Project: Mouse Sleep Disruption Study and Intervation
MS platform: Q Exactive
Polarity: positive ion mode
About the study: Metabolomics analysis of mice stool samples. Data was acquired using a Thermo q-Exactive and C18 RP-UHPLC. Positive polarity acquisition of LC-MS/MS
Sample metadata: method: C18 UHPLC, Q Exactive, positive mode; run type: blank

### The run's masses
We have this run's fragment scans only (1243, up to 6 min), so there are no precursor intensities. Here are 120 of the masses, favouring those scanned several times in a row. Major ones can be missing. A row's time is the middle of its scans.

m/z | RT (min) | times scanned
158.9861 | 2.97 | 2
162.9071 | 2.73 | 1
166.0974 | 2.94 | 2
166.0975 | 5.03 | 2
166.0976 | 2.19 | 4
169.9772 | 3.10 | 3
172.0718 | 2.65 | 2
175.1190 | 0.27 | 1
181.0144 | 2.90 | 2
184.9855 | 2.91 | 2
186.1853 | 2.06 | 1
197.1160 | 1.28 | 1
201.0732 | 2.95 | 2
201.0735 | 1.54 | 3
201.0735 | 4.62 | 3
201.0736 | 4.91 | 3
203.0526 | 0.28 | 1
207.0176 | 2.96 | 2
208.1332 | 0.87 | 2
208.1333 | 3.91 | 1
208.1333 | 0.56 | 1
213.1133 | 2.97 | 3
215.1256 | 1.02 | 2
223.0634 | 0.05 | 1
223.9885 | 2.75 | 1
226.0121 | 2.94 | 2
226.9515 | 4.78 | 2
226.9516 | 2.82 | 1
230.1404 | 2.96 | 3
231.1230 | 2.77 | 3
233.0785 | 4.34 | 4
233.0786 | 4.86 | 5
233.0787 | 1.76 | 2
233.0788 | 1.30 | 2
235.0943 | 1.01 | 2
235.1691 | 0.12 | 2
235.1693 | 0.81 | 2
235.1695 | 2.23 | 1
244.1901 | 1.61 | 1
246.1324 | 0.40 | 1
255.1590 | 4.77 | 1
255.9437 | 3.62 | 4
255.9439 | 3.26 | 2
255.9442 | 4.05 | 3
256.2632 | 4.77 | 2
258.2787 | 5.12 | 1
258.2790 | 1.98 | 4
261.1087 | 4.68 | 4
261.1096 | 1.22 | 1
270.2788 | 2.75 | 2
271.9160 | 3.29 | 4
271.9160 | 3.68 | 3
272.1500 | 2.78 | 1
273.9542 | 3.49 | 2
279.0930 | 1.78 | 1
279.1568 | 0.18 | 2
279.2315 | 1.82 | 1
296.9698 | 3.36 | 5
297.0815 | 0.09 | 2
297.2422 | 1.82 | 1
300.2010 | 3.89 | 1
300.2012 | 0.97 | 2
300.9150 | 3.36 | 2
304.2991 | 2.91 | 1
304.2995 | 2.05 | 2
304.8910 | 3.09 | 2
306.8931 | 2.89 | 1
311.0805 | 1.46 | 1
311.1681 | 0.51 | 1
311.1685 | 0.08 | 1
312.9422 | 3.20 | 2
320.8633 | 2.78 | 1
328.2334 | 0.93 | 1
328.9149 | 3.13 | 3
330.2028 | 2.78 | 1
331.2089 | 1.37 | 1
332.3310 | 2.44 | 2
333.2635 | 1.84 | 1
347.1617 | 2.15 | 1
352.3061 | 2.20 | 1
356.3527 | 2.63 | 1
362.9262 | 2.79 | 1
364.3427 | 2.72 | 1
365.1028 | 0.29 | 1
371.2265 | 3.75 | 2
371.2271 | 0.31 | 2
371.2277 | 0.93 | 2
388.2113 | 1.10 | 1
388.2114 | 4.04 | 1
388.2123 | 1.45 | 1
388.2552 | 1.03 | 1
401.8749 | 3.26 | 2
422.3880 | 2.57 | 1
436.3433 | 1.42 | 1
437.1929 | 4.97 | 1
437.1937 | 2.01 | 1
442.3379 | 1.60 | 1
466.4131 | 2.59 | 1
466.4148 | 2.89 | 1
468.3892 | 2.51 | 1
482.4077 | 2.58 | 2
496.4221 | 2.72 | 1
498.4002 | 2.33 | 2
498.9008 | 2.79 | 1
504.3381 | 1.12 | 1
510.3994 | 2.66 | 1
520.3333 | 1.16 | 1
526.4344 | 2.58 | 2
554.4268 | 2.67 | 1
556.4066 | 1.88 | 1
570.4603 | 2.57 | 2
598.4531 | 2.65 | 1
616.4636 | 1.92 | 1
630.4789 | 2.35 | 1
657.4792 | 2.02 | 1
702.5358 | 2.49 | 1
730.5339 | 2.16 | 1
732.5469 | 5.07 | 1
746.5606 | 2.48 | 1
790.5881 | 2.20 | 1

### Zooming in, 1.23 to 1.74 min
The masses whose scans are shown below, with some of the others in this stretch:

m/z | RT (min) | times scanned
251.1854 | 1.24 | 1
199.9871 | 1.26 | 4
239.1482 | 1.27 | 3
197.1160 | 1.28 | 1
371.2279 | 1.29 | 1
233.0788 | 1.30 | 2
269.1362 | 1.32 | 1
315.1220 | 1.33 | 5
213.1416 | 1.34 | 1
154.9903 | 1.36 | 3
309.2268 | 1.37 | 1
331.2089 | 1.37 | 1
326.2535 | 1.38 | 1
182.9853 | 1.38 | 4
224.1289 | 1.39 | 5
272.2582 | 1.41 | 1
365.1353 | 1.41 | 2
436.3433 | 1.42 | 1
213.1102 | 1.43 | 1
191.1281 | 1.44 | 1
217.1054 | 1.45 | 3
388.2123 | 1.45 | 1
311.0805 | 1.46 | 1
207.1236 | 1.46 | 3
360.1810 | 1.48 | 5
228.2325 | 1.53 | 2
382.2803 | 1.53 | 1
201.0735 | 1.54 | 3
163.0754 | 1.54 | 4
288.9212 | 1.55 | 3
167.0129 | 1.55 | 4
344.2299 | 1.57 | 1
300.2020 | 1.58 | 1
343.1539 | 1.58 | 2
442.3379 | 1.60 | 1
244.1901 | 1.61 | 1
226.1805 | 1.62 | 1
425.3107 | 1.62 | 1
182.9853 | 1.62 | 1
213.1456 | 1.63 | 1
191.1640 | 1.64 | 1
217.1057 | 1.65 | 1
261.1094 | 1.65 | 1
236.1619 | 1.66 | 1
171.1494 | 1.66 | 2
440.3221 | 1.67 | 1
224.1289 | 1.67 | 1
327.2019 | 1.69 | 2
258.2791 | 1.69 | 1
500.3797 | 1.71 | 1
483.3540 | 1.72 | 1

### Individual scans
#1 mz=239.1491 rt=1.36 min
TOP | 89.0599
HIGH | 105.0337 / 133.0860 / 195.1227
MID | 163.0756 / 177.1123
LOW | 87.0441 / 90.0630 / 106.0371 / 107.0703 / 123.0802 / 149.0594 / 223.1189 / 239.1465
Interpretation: [M+H]+ of C10H22O6; probably pentaethylene glycol, OCCOCCOCCOCCOCCO or a near isomer. Confidence 0.78.
Assigned peaks:
89.0599 = C4H9O2+
105.0337 = C7H5O+
133.0860 = C6H13O3+
177.1123 = C8H17O4+ (loss of C2H6O2)
195.1227 = C8H19O5+ (loss of C2H4O)
239.1465 = C10H23O6+ (precursor)
Possible structures for C10H22O6 [M+H]+ (probability):
pentaethylene glycol, OCCOCCOCCOCCOCCO 0.40
none of these 0.60

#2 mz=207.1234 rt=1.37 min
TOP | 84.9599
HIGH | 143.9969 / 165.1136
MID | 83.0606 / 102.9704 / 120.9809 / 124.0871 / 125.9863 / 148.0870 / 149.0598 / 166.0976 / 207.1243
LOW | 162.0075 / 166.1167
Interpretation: Tentative composition C10H15N4O+. This spectrum alone may not be enough to confirm it. Some main peaks are unassigned, so the spectrum may be mixed.

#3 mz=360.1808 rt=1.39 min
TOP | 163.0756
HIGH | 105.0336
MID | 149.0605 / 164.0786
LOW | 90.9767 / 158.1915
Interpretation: [M+NH4]+ of C20H22O5; best candidate, uncertain: Di(propylene glycol) dibenzoate, CC(COCC(C)OC(=O)c1ccccc1)OC(=O)c1ccccc1. Confidence 0.63.
Assigned peaks:
105.0336 = C7H5O+
149.0605 = C9H9O2+
163.0756 = C10H11O2+
Possible structures for C20H22O5 [M+NH4]+ (probability):
Di(propylene glycol) dibenzoate, CC(COCC(C)OC(=O)c1ccccc1)OC(=O)c1ccccc1 0.63
2-(2-benzoyloxypropoxy)propyl benzoate, CC(COC(=O)c1ccccc1)OCC(C)OC(=O)c1ccccc1 0.14
2-(1-benzoyloxypropan-2-yloxy)propyl benzoate, CC(COC(=O)c1ccccc1)OC(C)COC(=O)c1ccccc1 0.06
3-(3-benzoyloxypropoxy)propyl benzoate, O=C(OCCCOCCCOC(=O)c1ccccc1)c1ccccc1 0.04
none of these 0.13

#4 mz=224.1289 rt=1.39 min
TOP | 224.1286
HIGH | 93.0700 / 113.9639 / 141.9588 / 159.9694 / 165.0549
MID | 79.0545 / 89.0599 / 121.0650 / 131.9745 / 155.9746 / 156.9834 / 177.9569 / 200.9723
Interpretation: Tentative composition C12H18NO3+.

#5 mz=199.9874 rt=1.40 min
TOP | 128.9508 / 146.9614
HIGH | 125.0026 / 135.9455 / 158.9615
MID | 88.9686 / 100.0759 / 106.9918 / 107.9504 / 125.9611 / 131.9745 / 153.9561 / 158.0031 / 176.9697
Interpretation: Likely inorganic or metal-containing ion. Confidence 0.80.

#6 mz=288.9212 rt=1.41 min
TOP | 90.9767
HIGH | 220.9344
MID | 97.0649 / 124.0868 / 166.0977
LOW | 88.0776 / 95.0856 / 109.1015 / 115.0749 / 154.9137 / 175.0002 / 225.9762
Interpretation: Likely inorganic or metal-containing ion. Confidence 0.80.

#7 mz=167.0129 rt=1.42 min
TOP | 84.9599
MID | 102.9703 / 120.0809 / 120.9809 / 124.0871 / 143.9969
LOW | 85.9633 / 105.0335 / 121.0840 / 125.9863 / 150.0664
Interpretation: Likely inorganic or metal-containing ion. Confidence 0.80.

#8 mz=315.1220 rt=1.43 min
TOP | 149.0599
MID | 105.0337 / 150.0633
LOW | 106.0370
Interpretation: [M+H]+ of C18H18O5, probably Diethylene glycol dibenzoate, O=C(OCCOCCOC(=O)c1ccccc1)c1ccccc1. Confidence 0.84.
Assigned peaks:
105.0337 = C7H5O+ benzoyl
149.0599 = C9H9O2+
Possible structures for C18H18O5 [M+H]+ (probability):
Diethylene glycol dibenzoate, O=C(OCCOCCOC(=O)c1ccccc1)c1ccccc1 0.84
none of these 0.16

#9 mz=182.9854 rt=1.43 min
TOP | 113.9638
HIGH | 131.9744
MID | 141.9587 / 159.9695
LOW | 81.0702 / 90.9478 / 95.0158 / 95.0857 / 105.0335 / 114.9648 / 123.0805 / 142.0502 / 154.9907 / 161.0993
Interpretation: Likely inorganic or metal-containing ion. Confidence 0.80.

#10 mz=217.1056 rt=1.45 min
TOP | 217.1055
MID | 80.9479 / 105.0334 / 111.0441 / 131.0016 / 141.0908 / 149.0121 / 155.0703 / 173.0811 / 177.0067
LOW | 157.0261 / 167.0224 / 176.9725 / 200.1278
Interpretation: Tentative composition C9H14N4NaO+. This scan alone may not settle the call.

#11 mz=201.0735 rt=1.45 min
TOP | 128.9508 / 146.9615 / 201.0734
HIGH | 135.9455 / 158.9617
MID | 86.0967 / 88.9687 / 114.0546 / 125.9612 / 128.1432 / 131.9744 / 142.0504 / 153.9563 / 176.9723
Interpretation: Likely inorganic or metal-containing ion. Confidence 0.80.

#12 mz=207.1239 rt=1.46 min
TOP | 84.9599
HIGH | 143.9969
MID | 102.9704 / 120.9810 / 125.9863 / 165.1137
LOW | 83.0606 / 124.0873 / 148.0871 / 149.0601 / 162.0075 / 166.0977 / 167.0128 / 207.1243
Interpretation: Tentative composition C10H15N4O+. This spectrum alone may not be enough to confirm it. Some main peaks are unassigned, so the spectrum may be mixed.

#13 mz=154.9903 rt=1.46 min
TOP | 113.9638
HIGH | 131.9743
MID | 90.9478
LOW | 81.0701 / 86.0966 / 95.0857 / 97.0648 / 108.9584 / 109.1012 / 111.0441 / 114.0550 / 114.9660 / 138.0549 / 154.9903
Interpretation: Reads as iron adduct ion (FeC4H7N2O+). Confidence 0.92.

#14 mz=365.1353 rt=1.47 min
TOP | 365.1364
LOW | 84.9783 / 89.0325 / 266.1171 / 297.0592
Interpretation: Composition C20H22NaO5+; not identified further. This ion alone may not settle the call.

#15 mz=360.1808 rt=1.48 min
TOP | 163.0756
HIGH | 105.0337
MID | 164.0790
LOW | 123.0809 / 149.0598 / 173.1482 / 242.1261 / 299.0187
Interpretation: [M+NH4]+ of C20H22O5; best candidate, uncertain: Di(propylene glycol) dibenzoate, CC(COCC(C)OC(=O)c1ccccc1)OC(=O)c1ccccc1. Confidence 0.63. Likely class: Benzene and substituted derivatives.
Assigned peaks:
105.0337 = C7H5O+
149.0598 = C9H9O2+
163.0756 = C10H11O2+
Possible structures for C20H22O5 [M+NH4]+ (probability):
Di(propylene glycol) dibenzoate, CC(COCC(C)OC(=O)c1ccccc1)OC(=O)c1ccccc1 0.63
2-(2-benzoyloxypropoxy)propyl benzoate, CC(COC(=O)c1ccccc1)OCC(C)OC(=O)c1ccccc1 0.14
2-(1-benzoyloxypropan-2-yloxy)propyl benzoate, CC(COC(=O)c1ccccc1)OC(C)COC(=O)c1ccccc1 0.06
3-(3-benzoyloxypropoxy)propyl benzoate, O=C(OCCCOCCCOC(=O)c1ccccc1)c1ccccc1 0.04
none of these 0.13

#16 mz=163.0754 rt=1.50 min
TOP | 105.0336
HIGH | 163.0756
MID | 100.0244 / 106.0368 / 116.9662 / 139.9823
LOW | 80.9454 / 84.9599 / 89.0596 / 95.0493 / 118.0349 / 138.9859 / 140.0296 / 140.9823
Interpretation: Composition C10H11O2+; not identified further. This scan alone may not settle the call. Confidence 0.92.
Assigned peaks:
105.0336 = C7H5O+ (loss of C3H6O)
163.0756 = C10H11O2+ (precursor)
Possible structures (probability):
3-hydroxypropyl benzoate, O=C(OCCCO)c1ccccc1 as [M+H-H2O]+ 0.04
Benzoylacetone, CC(=O)CC(=O)c1ccccc1 as [M+H]+ 0.04
Allyl benzoate, C=CCOC(=O)c1ccccc1 as [M+H]+ 0.03
none of these 0.89

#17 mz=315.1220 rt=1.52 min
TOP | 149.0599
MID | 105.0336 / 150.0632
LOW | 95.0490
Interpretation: [M+H]+ of C18H18O5, probably Diethylene glycol dibenzoate, O=C(OCCOCCOC(=O)c1ccccc1)c1ccccc1. Confidence 0.84.
Assigned peaks:
105.0336 = C7H5O+ benzoyl
149.0599 = C9H9O2+
Possible structures for C18H18O5 [M+H]+ (probability):
Diethylene glycol dibenzoate, O=C(OCCOCCOC(=O)c1ccccc1)c1ccccc1 0.84
none of these 0.16

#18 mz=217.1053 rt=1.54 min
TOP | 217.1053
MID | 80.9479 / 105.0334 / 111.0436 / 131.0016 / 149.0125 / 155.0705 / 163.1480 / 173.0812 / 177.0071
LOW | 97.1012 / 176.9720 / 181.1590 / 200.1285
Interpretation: Tentative composition C9H14N4NaO+. This scan alone may not settle the call.

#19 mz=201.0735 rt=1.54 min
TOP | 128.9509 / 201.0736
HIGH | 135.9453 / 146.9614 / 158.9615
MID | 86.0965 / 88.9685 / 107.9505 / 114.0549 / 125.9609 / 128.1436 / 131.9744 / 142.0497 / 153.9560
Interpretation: Likely inorganic or metal-containing ion. Confidence 0.80.

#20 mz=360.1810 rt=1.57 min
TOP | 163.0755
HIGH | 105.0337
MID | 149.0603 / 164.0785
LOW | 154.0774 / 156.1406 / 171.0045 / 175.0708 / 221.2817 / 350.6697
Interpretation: [M+NH4]+ of C20H22O5; best candidate, uncertain: Di(propylene glycol) dibenzoate, CC(COCC(C)OC(=O)c1ccccc1)OC(=O)c1ccccc1. Confidence 0.62.
Assigned peaks:
105.0337 = C7H5O+
149.0603 = C9H9O2+
163.0755 = C10H11O2+
Possible structures for C20H22O5 [M+NH4]+ (probability):
Di(propylene glycol) dibenzoate, CC(COCC(C)OC(=O)c1ccccc1)OC(=O)c1ccccc1 0.62
2-(2-benzoyloxypropoxy)propyl benzoate, CC(COC(=O)c1ccccc1)OCC(C)OC(=O)c1ccccc1 0.14
2-(1-benzoyloxypropan-2-yloxy)propyl benzoate, CC(COC(=O)c1ccccc1)OC(C)COC(=O)c1ccccc1 0.06
3-(3-benzoyloxypropoxy)propyl benzoate, O=C(OCCCOCCCOC(=O)c1ccccc1)c1ccccc1 0.04
none of these 0.14

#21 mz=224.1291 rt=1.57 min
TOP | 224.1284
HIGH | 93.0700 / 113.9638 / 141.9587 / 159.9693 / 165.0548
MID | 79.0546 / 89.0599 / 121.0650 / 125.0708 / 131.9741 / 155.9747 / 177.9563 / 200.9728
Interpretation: Tentative composition C12H18NO3+.

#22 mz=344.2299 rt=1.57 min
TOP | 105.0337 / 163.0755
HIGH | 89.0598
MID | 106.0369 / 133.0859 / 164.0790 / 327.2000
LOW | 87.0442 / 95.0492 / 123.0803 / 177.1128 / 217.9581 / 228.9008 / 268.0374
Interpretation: [M+NH4]+ of C14H30O8, probably heptaethylene glycol, OCCOCCOCCOCCOCCOCCOCCO. Confidence 0.89. Likely class: Organooxygen compounds.
Assigned peaks:
89.0598 = C4H9O2+
105.0337 = C7H5O+
133.0859 = C6H13O3+
163.0755 = C10H11O2+
327.2000 = C14H31O8+ (loss of NH3)
Possible structures for C14H30O8 [M+NH4]+ (probability):
heptaethylene glycol, OCCOCCOCCOCCOCCOCCOCCO 0.89
none of these 0.11

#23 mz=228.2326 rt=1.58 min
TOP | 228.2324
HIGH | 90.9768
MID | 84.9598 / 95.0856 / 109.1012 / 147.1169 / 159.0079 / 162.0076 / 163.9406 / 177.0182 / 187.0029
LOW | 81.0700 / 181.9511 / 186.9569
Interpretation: Tentative composition C14H30NO+. This scan alone may not settle the call.

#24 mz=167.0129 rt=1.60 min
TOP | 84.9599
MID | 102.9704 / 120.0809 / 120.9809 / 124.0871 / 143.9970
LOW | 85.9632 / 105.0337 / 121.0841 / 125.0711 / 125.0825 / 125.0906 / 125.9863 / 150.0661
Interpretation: Reads as calcium adduct ion (CaC5H7N2O2+). Confidence 0.86.

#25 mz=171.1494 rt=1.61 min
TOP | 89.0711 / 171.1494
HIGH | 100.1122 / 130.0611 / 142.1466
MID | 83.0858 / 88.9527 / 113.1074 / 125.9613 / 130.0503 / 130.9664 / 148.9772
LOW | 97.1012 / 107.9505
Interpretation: Likely formula C9H18N2O ([M+H]+, ion C9H19N2O+). Confidence 0.80.
Assigned peaks:
83.0858 = C6H11+ (loss of C3H8N2O)
89.0711 = C3H9N2O+ (loss of C6H10)
97.1012 = C7H13+ (loss of C2H6N2O)
100.1122 = C6H14N+ (loss of C3H5NO)
113.1074 = C6H13N2+ (loss of C3H6O)
171.1494 = C9H19N2O+ (precursor)
Possible structures for C9H18N2O [M+H]+ (probability):
2-amino-N-cyclohexylpropanamide, CC(N)C(=O)NC1CCCCC1 0.15
1-Cyclohexyl-3-ethylurea, CCNC(=O)NC1CCCCC1 0.12
none of these 0.73

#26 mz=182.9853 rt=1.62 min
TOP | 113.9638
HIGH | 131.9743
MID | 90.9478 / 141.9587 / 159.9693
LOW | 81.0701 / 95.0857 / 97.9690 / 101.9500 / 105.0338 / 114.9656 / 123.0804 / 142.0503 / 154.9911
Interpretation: Likely inorganic or metal-containing ion. Confidence 0.80.

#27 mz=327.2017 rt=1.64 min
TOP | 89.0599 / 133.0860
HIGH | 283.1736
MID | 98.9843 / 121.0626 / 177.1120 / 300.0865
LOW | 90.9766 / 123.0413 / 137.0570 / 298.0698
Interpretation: [M+H]+ of C14H30O8, probably heptaethylene glycol, OCCOCCOCCOCCOCCOCCOCCO. Confidence 0.78.
Assigned peaks:
89.0599 = C4H9O2+
133.0860 = C6H13O3+
177.1120 = C8H17O4+
Possible structures for C14H30O8 [M+H]+ (probability):
heptaethylene glycol, OCCOCCOCCOCCOCCOCCOCCO 0.78
none of these 0.22

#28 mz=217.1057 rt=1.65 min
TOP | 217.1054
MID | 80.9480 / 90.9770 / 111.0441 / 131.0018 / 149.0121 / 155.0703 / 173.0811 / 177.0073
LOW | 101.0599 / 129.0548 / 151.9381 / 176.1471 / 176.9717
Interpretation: Tentative composition C9H14N4NaO+. This scan alone may not settle the call.

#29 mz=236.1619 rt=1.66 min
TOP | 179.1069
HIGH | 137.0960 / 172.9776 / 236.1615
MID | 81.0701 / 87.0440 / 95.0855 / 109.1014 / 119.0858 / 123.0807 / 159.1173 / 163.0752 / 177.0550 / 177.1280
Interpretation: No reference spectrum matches. No confident formula. Fragments with one fitting formula: 109.1014 C8H13+, 95.0855 C7H11+, 87.0440 C4H7O2+, 81.0701 C6H9+.

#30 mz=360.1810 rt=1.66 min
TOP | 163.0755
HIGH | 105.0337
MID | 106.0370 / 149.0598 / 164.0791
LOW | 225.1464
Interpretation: [M+NH4]+ of C20H22O5; best candidate, uncertain: Di(propylene glycol) dibenzoate, CC(COCC(C)OC(=O)c1ccccc1)OC(=O)c1ccccc1. Confidence 0.63. Likely class: Benzene and substituted derivatives.
Assigned peaks:
105.0337 = C7H5O+
149.0598 = C9H9O2+
163.0755 = C10H11O2+
Possible structures for C20H22O5 [M+NH4]+ (probability):
Di(propylene glycol) dibenzoate, CC(COCC(C)OC(=O)c1ccccc1)OC(=O)c1ccccc1 0.63
2-(2-benzoyloxypropoxy)propyl benzoate, CC(COC(=O)c1ccccc1)OCC(C)OC(=O)c1ccccc1 0.14
2-(1-benzoyloxypropan-2-yloxy)propyl benzoate, CC(COC(=O)c1ccccc1)OC(C)COC(=O)c1ccccc1 0.06
3-(3-benzoyloxypropoxy)propyl benzoate, O=C(OCCCOCCCOC(=O)c1ccccc1)c1ccccc1 0.04
none of these 0.13

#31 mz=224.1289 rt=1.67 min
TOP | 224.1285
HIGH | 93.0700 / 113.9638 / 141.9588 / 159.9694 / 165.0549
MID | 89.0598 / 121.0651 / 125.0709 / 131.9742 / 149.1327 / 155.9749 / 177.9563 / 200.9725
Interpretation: Tentative composition C12H18NO3+.

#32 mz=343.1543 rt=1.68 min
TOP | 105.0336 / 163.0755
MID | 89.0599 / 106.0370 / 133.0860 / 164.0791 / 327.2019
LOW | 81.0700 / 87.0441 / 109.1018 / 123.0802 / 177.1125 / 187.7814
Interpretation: [M+H]+ of C20H22O5; best candidate, uncertain: Di(propylene glycol) dibenzoate, CC(COCC(C)OC(=O)c1ccccc1)OC(=O)c1ccccc1. Confidence 0.59. Likely class: Benzene and substituted derivatives.
Assigned peaks:
105.0336 = C7H5O+
163.0755 = C10H11O2+
Possible structures for C20H22O5 [M+H]+ (probability):
Di(propylene glycol) dibenzoate, CC(COCC(C)OC(=O)c1ccccc1)OC(=O)c1ccccc1 0.59
2-(2-benzoyloxypropoxy)propyl benzoate, CC(COC(=O)c1ccccc1)OCC(C)OC(=O)c1ccccc1 0.11
3-(3-benzoyloxypropoxy)propyl benzoate, O=C(OCCCOCCCOC(=O)c1ccccc1)c1ccccc1 0.10
2-(1-benzoyloxypropan-2-yloxy)propyl benzoate, CC(COC(=O)c1ccccc1)OC(C)COC(=O)c1ccccc1 0.09
none of these 0.11

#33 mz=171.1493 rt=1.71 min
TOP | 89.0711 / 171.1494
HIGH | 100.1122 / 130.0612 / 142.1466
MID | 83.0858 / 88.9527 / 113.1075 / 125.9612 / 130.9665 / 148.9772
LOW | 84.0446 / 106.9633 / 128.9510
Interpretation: Likely formula C9H18N2O ([M+H]+, ion C9H19N2O+). Confidence 0.81.
Assigned peaks:
83.0858 = C6H11+ (loss of C3H8N2O)
84.0446 = C4H6NO+ (loss of C5H13N)
89.0711 = C3H9N2O+ (loss of C6H10)
100.1122 = C6H14N+ (loss of C3H5NO)
113.1075 = C6H13N2+ (loss of C3H6O)
171.1494 = C9H19N2O+ (precursor)
Possible structures for C9H18N2O [M+H]+ (probability):
2-amino-N-cyclohexylpropanamide, CC(N)C(=O)NC1CCCCC1 0.15
1-Cyclohexyl-3-ethylurea, CCNC(=O)NC1CCCCC1 0.12
none of these 0.73

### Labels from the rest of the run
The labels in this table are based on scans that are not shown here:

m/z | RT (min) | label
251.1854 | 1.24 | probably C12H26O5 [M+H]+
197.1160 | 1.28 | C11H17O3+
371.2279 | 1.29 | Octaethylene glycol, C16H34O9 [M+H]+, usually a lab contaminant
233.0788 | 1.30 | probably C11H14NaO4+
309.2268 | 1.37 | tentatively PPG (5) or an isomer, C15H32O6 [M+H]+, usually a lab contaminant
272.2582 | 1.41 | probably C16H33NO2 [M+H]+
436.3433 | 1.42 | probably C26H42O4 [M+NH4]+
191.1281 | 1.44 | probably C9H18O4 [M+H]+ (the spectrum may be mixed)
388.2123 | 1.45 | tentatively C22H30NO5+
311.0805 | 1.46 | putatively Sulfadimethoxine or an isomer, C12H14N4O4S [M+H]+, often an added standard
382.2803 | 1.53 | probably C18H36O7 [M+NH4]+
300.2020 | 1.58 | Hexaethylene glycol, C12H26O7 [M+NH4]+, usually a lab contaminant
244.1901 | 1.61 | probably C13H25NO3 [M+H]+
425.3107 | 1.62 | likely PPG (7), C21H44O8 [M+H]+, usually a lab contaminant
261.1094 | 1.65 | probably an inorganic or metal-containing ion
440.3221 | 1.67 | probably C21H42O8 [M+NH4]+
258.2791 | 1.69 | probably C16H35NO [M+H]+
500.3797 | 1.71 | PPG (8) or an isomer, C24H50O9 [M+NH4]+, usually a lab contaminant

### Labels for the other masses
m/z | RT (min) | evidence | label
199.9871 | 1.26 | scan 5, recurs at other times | probably an inorganic or metal-containing ion (perhaps background, or a peak's tail)
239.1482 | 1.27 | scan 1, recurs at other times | likely pentaethylene glycol or an isomer, C10H22O6 [M+H]+, usually a lab contaminant (perhaps background, or a peak's tail)
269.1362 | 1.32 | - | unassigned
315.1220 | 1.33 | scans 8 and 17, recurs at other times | likely Diethylene glycol dibenzoate, C18H18O5 [M+H]+, usually a lab contaminant (perhaps background, or a peak's tail)
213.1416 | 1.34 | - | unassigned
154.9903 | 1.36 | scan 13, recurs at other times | probably an iron adduct ion (perhaps background, or a peak's tail)
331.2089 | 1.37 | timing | probably [M+Na]+ of the molecule that gives 309.2268 (tentatively PPG (5) or an isomer), usually a lab contaminant
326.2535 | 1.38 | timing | probably [M+NH4]+ of the molecule that gives 309.2268 (tentatively PPG (5) or an isomer), usually a lab contaminant
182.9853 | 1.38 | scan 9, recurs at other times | probably an inorganic or metal-containing ion (perhaps background, or a peak's tail)
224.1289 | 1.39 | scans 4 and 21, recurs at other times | tentatively C12H18NO3+ (perhaps background, or a peak's tail)
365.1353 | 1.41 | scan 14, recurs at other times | probably C20H22NaO5+ (perhaps background, or a peak's tail)
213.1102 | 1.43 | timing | probably [M+Na]+ of the molecule that gives 191.1281 (C9H18O4)
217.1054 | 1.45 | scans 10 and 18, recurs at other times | tentatively C9H14N4NaO+ (perhaps background, or a peak's tail)
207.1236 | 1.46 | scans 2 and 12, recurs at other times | tentatively C10H15N4O+ (the spectrum may be mixed) (perhaps background, or a peak's tail)
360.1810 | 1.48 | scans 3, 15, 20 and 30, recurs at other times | tentatively Di(propylene glycol) dibenzoate, C20H22O5 [M+NH4]+, usually a lab contaminant (perhaps background, or a peak's tail)
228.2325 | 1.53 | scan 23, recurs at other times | tentatively C14H30NO+ (perhaps background, or a peak's tail)
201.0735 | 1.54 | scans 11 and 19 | probably an inorganic or metal-containing ion
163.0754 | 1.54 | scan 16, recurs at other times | probably C10H11O2+ (perhaps background, or a peak's tail)
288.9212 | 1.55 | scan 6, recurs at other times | probably an inorganic or metal-containing ion (perhaps background, or a peak's tail)
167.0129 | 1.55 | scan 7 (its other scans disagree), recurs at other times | probably an inorganic or metal-containing ion (perhaps background, or a peak's tail)
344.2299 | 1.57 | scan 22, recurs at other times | likely heptaethylene glycol, C14H30O8 [M+NH4]+, usually a lab contaminant (perhaps background, or a peak's tail)
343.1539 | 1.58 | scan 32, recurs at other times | tentatively Di(propylene glycol) dibenzoate, C20H22O5 [M+H]+, usually a lab contaminant (perhaps background, or a peak's tail)
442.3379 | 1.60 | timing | probably [M+NH4]+ of the molecule that gives 425.3107 (likely PPG (7)), usually a lab contaminant
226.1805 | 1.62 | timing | probably [M+H-H2O]+ of the molecule that gives 244.1901 (C13H25NO3)
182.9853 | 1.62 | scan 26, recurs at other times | probably an inorganic or metal-containing ion (perhaps background, or a peak's tail)
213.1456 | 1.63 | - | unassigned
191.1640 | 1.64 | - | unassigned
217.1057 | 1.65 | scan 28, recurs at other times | tentatively C9H14N4NaO+ (perhaps background, or a peak's tail)
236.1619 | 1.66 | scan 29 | unassigned
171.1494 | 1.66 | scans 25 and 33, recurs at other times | probably C9H18N2O [M+H]+ (perhaps background, or a peak's tail)
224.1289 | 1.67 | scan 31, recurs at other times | tentatively C12H18NO3+ (perhaps background, or a peak's tail)
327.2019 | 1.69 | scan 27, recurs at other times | likely heptaethylene glycol, C14H30O8 [M+H]+, usually a lab contaminant (perhaps background, or a peak's tail)
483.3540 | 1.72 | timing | probably [M+H]+ of the molecule that gives 500.3797 (PPG (8) or an isomer), usually a lab contaminant

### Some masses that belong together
- At 1.37 min, 3 masses probably come from one molecule, tentatively PPG (5) or an isomer (C15H32O6), usually a lab contaminant: 309.2268 [M+H]+, 331.2089 [M+Na]+ and 326.2535 [M+NH4]+.
- At 1.44 min, 2 masses probably come from one molecule, C9H18O4: 191.1281 [M+H]+ and 213.1102 [M+Na]+.
- At 1.61 min, 2 masses probably come from one molecule, C13H25NO3: 244.1901 [M+H]+ and 226.1805 [M+H-H2O]+.
- At 1.62 min, 2 masses probably come from one molecule, likely PPG (7) (C21H44O8), usually a lab contaminant: 425.3107 [M+H]+ and 442.3379 [M+NH4]+.
- At 1.71 min, 2 masses probably come from one molecule, PPG (8) or an isomer (C24H50O9), usually a lab contaminant: 500.3797 [M+NH4]+ and 483.3540 [M+H]+.